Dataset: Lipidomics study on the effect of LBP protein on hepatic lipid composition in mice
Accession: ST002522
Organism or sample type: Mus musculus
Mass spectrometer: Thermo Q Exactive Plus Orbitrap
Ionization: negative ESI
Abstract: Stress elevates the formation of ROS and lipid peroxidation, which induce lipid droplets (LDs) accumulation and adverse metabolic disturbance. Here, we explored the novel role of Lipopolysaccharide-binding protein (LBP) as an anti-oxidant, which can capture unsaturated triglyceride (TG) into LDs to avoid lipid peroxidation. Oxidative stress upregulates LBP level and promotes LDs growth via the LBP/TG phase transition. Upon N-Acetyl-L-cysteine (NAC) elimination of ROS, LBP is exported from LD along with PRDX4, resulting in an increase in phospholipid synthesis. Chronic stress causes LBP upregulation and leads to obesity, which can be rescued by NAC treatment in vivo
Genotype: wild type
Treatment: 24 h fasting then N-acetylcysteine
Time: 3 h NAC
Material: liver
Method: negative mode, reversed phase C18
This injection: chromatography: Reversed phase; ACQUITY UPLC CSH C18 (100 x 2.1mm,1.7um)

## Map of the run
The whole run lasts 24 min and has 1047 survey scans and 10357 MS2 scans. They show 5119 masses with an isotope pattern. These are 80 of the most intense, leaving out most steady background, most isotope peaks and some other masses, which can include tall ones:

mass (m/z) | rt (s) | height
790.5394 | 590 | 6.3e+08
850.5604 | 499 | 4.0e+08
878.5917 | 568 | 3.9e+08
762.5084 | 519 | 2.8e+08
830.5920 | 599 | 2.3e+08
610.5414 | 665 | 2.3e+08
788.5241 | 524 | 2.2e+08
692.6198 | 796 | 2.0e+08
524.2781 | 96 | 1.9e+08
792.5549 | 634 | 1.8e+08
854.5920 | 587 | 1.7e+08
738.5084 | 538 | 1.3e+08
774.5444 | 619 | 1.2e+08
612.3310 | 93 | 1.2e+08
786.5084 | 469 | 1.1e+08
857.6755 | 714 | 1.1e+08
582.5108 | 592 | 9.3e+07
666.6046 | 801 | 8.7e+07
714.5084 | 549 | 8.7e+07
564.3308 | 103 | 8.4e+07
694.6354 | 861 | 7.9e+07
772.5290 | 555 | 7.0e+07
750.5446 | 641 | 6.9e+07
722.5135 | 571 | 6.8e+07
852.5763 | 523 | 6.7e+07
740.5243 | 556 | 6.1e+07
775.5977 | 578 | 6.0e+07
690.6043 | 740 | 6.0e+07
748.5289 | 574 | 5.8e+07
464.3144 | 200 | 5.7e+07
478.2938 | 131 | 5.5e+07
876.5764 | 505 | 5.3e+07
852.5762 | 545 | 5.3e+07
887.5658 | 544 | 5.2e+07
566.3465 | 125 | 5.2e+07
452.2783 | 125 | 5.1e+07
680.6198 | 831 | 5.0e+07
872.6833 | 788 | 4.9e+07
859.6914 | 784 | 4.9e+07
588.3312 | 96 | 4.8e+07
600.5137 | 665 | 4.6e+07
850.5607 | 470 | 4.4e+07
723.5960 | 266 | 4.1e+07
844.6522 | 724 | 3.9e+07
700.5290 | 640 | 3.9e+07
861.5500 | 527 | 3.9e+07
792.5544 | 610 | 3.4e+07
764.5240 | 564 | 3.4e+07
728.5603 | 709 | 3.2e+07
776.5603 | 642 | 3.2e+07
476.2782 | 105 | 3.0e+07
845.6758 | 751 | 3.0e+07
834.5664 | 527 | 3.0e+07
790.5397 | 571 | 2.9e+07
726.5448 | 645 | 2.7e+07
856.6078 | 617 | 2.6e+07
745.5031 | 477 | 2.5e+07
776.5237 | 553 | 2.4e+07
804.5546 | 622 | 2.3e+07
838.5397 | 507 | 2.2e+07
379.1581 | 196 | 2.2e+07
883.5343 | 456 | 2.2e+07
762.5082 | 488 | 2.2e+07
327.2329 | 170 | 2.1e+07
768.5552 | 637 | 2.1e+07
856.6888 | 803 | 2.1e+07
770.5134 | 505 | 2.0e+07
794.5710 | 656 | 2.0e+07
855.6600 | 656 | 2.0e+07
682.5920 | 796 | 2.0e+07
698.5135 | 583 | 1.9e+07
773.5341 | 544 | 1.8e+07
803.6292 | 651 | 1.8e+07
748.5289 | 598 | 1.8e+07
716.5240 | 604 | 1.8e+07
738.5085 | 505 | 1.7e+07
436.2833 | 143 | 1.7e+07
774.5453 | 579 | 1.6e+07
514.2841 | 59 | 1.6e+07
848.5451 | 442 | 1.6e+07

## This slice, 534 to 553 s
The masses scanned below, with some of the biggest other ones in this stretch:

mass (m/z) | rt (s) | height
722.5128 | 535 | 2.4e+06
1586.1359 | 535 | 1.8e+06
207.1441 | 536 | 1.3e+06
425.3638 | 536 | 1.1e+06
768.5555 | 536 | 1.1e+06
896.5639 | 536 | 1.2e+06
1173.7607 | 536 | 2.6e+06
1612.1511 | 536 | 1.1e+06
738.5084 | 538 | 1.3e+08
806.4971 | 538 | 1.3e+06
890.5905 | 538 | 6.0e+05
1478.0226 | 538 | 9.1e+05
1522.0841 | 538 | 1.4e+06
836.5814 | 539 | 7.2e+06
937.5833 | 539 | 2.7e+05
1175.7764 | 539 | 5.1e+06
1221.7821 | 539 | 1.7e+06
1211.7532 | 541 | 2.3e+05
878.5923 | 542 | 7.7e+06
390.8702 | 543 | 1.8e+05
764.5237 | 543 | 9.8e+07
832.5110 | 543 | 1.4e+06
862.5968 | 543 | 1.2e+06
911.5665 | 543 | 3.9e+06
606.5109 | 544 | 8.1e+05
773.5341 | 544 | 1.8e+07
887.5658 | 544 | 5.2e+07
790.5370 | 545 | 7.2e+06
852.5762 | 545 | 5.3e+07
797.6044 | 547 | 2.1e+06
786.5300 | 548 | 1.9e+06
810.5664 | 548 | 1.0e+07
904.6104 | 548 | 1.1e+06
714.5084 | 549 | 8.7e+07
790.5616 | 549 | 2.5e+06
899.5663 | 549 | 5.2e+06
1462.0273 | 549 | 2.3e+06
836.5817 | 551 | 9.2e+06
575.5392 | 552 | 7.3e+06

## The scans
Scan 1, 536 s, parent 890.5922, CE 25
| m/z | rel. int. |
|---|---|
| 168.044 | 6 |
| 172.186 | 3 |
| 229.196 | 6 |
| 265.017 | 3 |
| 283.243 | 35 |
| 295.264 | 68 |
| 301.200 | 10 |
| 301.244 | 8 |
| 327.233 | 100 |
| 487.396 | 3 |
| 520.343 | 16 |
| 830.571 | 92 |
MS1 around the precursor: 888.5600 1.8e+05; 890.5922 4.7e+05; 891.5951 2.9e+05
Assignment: PC 19:1_22:6, C49H84NO8P, [M+HCOO]-; phosphatidylcholine by its class-specific fragments. Double-bond positions are not determined.
Peaks:
- m/z 168.044 C4H11NO4P-
- m/z 229.196 C17H25-
- m/z 283.243 C21H31-
- m/z 295.264 C19H35O2-
- m/z 327.233 C22H31O2-
- m/z 520.343 C33H46NO4-
- m/z 830.571 C48H81NO8P- (loss of C2H4O2)

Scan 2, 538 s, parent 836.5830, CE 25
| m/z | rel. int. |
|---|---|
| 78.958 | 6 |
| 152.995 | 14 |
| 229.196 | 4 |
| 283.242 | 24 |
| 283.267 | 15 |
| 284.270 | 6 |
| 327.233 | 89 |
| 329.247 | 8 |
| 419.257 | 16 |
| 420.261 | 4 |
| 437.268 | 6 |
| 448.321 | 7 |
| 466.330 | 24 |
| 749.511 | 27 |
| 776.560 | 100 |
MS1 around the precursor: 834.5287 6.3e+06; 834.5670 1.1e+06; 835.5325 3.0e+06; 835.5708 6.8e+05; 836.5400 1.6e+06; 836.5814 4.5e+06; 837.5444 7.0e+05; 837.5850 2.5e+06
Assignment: A weak lead: PC O-38:6, C46H82NO7P, [M+HCOO]-.
Peaks:
- m/z 152.995 C3H6O5P-
- m/z 229.196 C17H25-
- m/z 283.242 C21H31-
- m/z 327.233 C22H31O2-
- m/z 329.247 C22H33O2-
- m/z 419.257 C21H40O6P-
- m/z 437.268 C21H42O7P-
- m/z 466.330 C23H49NO6P-
- m/z 749.511 C43H74O8P- (loss of C4H9NO)
- m/z 776.560 C45H79NO7P- (loss of C2H4O2)

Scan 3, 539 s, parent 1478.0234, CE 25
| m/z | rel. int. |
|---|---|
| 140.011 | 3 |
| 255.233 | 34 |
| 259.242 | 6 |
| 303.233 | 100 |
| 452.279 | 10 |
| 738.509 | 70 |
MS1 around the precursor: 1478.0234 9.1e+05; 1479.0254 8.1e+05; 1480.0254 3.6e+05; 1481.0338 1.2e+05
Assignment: Composition C82H147N2O16P2-; not identified further. Class: Glycerophospholipids. Another ion of the same compound would help confirm this.
Peaks:
- m/z 255.233 C16H31O2-
- m/z 259.242 C19H31-
- m/z 303.233 C20H31O2-

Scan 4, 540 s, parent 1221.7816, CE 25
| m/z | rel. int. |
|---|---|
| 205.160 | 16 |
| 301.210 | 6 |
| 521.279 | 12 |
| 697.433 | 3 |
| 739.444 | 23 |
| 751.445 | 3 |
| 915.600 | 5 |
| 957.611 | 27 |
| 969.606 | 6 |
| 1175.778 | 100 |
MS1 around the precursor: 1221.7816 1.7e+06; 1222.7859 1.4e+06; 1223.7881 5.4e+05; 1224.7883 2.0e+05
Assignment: Composition C74H109O14-; not identified further. Class: Carboxylic acids and derivatives.
Peaks:
- m/z 205.160 C14H21O-
- m/z 739.444 C43H63O10-
- m/z 915.600 C56H83O10-
- m/z 957.611 C58H85O11-
- m/z 1175.778 C73H107O12- (loss of CH2O2)

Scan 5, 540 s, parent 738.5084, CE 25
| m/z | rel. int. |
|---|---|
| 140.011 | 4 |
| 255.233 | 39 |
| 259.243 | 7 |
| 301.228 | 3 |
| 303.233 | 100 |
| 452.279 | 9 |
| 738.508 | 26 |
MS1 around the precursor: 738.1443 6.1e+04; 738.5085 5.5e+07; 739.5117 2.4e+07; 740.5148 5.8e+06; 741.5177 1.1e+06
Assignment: PE 16:0_20:4, C41H74NO8P, [M-H]-; phosphatidylethanolamine by its class-specific fragments. Chain lengths come from the fragments; sn-positions and double-bond positions are open.
Peaks:
- m/z 255.233 C16H31O2-
- m/z 259.243 C19H31-
- m/z 303.233 C20H31O2-
- m/z 452.279 C21H43NO7P-
- m/z 738.508 C41H73NO8P- precursor

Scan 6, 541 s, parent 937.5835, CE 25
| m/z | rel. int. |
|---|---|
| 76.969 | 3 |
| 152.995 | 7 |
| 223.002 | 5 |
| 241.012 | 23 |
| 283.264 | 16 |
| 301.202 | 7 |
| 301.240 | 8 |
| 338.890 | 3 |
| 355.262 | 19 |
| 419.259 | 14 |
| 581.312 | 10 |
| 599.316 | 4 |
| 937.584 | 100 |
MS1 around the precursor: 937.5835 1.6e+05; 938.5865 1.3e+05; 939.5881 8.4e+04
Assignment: Fragments are those of a phosphatidylinositol. Mass fits PI 18:0_24:6, C51H87O13P, as [M-H]-.
Peaks:
- m/z 152.995 C3H6O5P-
- m/z 223.002 C6H8O7P-
- m/z 241.012 C6H10O8P-
- m/z 283.264 C18H35O2-
- m/z 301.202 C16H29O5-
- m/z 355.262 C17H40O5P-
- m/z 419.259 C28H35O3-
- m/z 937.584 C51H86O13P- precursor

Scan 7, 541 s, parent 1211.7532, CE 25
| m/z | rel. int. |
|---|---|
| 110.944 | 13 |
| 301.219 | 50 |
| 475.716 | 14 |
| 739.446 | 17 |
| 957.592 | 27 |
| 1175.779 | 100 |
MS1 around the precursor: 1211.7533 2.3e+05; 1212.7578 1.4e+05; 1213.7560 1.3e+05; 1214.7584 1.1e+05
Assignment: Composition C73H108ClO12-; not identified further. Another ion of the same compound would help confirm this.

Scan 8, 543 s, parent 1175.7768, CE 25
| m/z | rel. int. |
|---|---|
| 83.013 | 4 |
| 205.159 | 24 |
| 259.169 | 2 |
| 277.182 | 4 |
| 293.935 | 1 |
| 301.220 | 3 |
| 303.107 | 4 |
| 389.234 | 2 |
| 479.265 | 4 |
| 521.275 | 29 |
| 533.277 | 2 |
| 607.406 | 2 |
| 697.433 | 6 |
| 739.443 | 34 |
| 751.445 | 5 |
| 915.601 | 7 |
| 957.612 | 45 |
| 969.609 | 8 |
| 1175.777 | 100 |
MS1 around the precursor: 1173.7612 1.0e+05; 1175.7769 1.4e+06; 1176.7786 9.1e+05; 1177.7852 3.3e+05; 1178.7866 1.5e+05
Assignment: Formula C73H108O12, ion [M-H]-. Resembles Antioxidant 1010 (CC(C)(C)c1cc(CCC(=O)OCC(COC(=O)CCc2cc(C(C)(C)C)c(O)c(C(C)(C)C)c2)(COC(=O)CCc2cc(C(C)(C)C)c(O)c(C(C)(C)C)c2)COC(=O)CCc2cc(C(C)(C)C)c(O)c(C(C)(C)C)c2)cc(C(C)(C)C)c1O) but not peak for peak; possibly an isomer. Belongs to Carboxylic acids and derivatives.
Peaks:
- m/z 205.159 C14H21O-
- m/z 697.433 C41H61O9-
- m/z 739.443 C43H63O10-
- m/z 915.601 C56H83O10-
- m/z 969.609 C59H85O11-
- m/z 1175.777 C73H107O12- precursor

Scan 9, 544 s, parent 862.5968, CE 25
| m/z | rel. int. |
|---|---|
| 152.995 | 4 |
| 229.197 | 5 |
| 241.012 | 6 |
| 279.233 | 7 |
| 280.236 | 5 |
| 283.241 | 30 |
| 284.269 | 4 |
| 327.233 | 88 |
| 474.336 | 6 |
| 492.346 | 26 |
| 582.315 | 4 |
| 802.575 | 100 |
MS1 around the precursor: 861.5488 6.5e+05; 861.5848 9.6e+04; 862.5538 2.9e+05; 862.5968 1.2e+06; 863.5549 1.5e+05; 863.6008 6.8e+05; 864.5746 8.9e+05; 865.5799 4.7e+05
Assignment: Ion C49H85NO9P-, likely [M+HCOO]- of C48H84NO7P; structure open. Class: Glycerophospholipids.
Peaks:
- m/z 229.197 C17H25-
- m/z 241.012 C6H10O8P-
- m/z 279.233 C18H31O2-
- m/z 327.233 C22H31O2-
- m/z 474.336 C25H49NO5P-
- m/z 492.346 C25H51NO6P-
- m/z 802.575 C47H81NO7P- (loss of C2H4O2)

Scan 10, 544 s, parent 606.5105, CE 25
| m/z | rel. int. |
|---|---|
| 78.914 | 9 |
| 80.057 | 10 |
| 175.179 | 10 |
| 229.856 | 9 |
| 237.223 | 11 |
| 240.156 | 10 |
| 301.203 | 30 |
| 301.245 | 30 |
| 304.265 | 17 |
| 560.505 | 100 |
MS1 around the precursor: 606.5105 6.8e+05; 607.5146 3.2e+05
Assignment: Tentative composition C37H68NO5-. This scan alone may not settle the call.
Peaks:
- m/z 304.265 C20H34NO-
- m/z 560.505 C36H66NO3- (loss of CH2O2)

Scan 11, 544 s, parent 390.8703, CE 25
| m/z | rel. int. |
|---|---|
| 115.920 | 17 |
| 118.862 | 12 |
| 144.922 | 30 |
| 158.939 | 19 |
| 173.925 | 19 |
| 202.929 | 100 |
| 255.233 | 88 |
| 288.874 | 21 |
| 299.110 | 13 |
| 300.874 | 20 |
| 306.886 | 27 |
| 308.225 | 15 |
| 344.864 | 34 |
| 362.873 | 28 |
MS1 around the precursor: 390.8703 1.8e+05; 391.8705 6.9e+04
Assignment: Likely inorganic or metal-containing ion.

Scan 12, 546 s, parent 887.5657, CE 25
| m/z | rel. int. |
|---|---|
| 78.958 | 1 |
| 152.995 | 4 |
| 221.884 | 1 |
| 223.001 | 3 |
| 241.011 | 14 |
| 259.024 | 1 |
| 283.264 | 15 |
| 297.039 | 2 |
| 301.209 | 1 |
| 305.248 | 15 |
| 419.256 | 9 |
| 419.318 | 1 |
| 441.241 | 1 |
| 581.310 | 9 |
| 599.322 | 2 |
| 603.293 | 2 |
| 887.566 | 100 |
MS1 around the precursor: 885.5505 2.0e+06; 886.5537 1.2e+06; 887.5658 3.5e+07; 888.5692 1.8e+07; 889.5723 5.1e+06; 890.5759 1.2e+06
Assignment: PI 18:0_20:3, C47H85O13P, [M-H]-; phosphatidylinositol by its class-specific fragments. Double-bond positions are not determined.
Peaks:
- m/z 152.995 C3H6O5P-
- m/z 223.001 C6H8O7P-
- m/z 241.011 C6H10O8P-
- m/z 259.024 C13H7O6-
- m/z 283.264 C18H35O2-
- m/z 305.248 C20H33O2-
- m/z 419.256 C21H40O6P-
- m/z 441.241 C23H38O6P-
- m/z 581.310 C27H50O11P-
- m/z 603.293 C29H48O11P-
- m/z 887.566 C47H84O13P- precursor

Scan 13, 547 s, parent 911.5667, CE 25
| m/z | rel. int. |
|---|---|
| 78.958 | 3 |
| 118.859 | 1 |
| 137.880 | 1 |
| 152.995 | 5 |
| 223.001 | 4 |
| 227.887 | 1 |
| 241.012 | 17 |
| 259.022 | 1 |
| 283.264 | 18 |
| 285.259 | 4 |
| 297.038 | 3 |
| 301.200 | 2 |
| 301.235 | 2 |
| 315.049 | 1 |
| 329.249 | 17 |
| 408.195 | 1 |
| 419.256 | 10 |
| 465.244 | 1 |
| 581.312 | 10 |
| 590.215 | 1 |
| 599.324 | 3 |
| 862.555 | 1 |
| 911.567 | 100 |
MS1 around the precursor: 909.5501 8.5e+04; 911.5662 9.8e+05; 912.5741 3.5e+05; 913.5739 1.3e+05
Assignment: [M-H]- of PI 18:0_22:5, C49H85O13P (rule-based lipid annotation).
Peaks:
- m/z 152.995 C3H6O5P-
- m/z 223.001 C6H8O7P-
- m/z 241.012 C6H10O8P-
- m/z 259.022 C6H12O9P-
- m/z 283.264 C18H35O2-
- m/z 285.259 C21H33-
- m/z 297.038 C9H14O9P-
- m/z 315.049 C9H16O10P-
- m/z 329.249 C22H33O2-
- m/z 419.256 C21H40O6P-
- m/z 465.244 C32H33O3-
- m/z 911.567 C49H84O13P- precursor

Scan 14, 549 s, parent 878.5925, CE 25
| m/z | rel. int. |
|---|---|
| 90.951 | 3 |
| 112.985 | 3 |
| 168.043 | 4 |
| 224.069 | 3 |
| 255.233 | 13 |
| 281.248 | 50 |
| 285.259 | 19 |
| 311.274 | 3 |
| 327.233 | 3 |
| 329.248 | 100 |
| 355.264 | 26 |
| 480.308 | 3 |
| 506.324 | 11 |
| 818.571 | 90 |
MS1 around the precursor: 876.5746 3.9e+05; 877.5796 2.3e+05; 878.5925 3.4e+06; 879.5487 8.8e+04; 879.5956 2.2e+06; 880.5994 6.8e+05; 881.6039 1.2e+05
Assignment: phosphatidylcholine; PC 18:1_22:5; C48H84NO8P; [M+HCOO]-. Chain lengths come from the fragments; sn-positions and double-bond positions are open.
Peaks:
- m/z 168.043 C4H11NO4P-
- m/z 255.233 C16H31O2-
- m/z 281.248 C18H33O2-
- m/z 285.259 C21H33-
- m/z 329.248 C22H33O2-
- m/z 355.264 C24H35O2-
- m/z 506.324 C25H49NO7P-
- m/z 818.571 C47H81NO8P- (loss of C2H4O2)

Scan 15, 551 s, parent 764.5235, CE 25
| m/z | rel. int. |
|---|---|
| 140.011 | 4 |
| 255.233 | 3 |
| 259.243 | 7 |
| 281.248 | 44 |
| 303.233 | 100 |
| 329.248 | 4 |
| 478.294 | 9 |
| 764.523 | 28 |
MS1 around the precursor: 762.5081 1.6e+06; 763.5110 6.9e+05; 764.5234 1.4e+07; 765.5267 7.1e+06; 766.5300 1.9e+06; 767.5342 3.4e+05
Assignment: phosphatidylethanolamine; PE 18:1_20:4; C43H76NO8P; [M-H]-. Double-bond positions are not determined.
Peaks:
- m/z 259.243 C19H31-
- m/z 281.248 C18H33O2-
- m/z 303.233 C20H31O2-
- m/z 478.294 C23H45NO7P-
- m/z 764.523 C43H75NO8P- precursor

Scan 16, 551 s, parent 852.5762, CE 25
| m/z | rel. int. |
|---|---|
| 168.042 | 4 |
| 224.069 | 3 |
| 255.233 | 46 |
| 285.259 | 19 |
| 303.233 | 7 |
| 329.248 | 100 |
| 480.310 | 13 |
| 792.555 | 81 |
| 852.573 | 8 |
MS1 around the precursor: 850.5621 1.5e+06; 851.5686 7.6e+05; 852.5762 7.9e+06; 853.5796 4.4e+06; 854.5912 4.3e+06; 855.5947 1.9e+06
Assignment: PC 16:0_22:5, C46H82NO8P, [M+HCOO]-; phosphatidylcholine by its class-specific fragments.
Peaks:
- m/z 255.233 C16H31O2-
- m/z 285.259 C21H33-
- m/z 303.233 C20H31O2-
- m/z 329.248 C22H33O2-
- m/z 480.310 C23H47NO7P-
- m/z 792.555 C45H79NO8P- (loss of C2H4O2)
- m/z 852.573 C47H83NO10P- precursor

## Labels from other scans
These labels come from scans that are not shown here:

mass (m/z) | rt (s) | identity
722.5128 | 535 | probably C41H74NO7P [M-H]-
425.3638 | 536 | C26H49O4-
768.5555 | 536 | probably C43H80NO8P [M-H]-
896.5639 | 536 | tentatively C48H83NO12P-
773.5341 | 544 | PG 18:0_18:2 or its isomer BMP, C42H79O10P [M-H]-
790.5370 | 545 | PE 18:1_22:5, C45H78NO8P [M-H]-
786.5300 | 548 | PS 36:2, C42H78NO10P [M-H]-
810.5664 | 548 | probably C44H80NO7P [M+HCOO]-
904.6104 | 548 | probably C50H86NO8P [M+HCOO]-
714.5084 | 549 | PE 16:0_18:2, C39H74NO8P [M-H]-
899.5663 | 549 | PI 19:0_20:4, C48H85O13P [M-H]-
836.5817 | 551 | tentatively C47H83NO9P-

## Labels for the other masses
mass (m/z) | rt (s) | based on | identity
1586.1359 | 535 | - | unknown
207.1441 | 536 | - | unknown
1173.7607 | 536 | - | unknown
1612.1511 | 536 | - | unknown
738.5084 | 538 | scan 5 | PE 16:0_20:4, C41H74NO8P [M-H]-
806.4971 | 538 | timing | probably [M-H+HCOONa]- of the molecule that gives 738.5084 (PE 16:0_20:4)
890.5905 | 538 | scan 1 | PC 19:1_22:6, C49H84NO8P [M+HCOO]-
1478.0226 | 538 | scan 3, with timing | probably [2M-H]- of the molecule that gives 738.5084 (PE 16:0_20:4)
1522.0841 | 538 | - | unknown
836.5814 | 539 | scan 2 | tentatively PC O-38:6, C46H82NO7P [M+HCOO]-
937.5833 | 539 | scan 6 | PI 18:0_24:6, C51H87O13P [M-H]-
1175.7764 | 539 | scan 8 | tentatively Antioxidant 1010 or an isomer, C73H108O12 [M-H]-, usually a lab contaminant
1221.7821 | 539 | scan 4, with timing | probably [M+HCOO]- of the molecule that gives 1175.7764 (tentatively Antioxidant 1010 or an isomer), usually a lab contaminant
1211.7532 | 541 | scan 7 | probably C73H108ClO12-
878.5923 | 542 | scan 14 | PC 18:1_22:5, C48H84NO8P [M+HCOO]-
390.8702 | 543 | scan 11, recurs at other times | probably an inorganic or metal-containing ion (perhaps background, or a peak's tail)
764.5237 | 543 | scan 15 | PE 18:1_20:4, C43H76NO8P [M-H]-
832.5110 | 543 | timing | probably [M-H+HCOONa]- of the molecule that gives 764.5237 (PE 18:1_20:4)
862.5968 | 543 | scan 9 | probably C48H84NO7P [M+HCOO]-
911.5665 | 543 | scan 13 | PI 18:0_22:5, C49H85O13P [M-H]-
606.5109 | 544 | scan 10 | tentatively C37H68NO5-
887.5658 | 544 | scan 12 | PI 18:0_20:3, C47H85O13P [M-H]-
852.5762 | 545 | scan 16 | PC 16:0_22:5, C46H82NO8P [M+HCOO]-
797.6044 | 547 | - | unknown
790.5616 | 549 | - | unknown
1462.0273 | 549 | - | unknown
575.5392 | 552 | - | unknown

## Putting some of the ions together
- At 538 s, 3 masses probably come from one molecule, PE 16:0_20:4 (C41H74NO8P): 738.5084 [M-H]-, 806.4971 [M-H+HCOONa]- and 1478.0226 [2M-H]-.
- At 539 s, 2 masses probably come from one molecule, tentatively Antioxidant 1010 or an isomer (C73H108O12), usually a lab contaminant: 1175.7764 [M-H]- and 1221.7821 [M+HCOO]-.
- At 543 s, 2 masses probably come from one molecule, PE 18:1_20:4 (C43H76NO8P): 764.5237 [M-H]- and 832.5110 [M-H+HCOONa]-.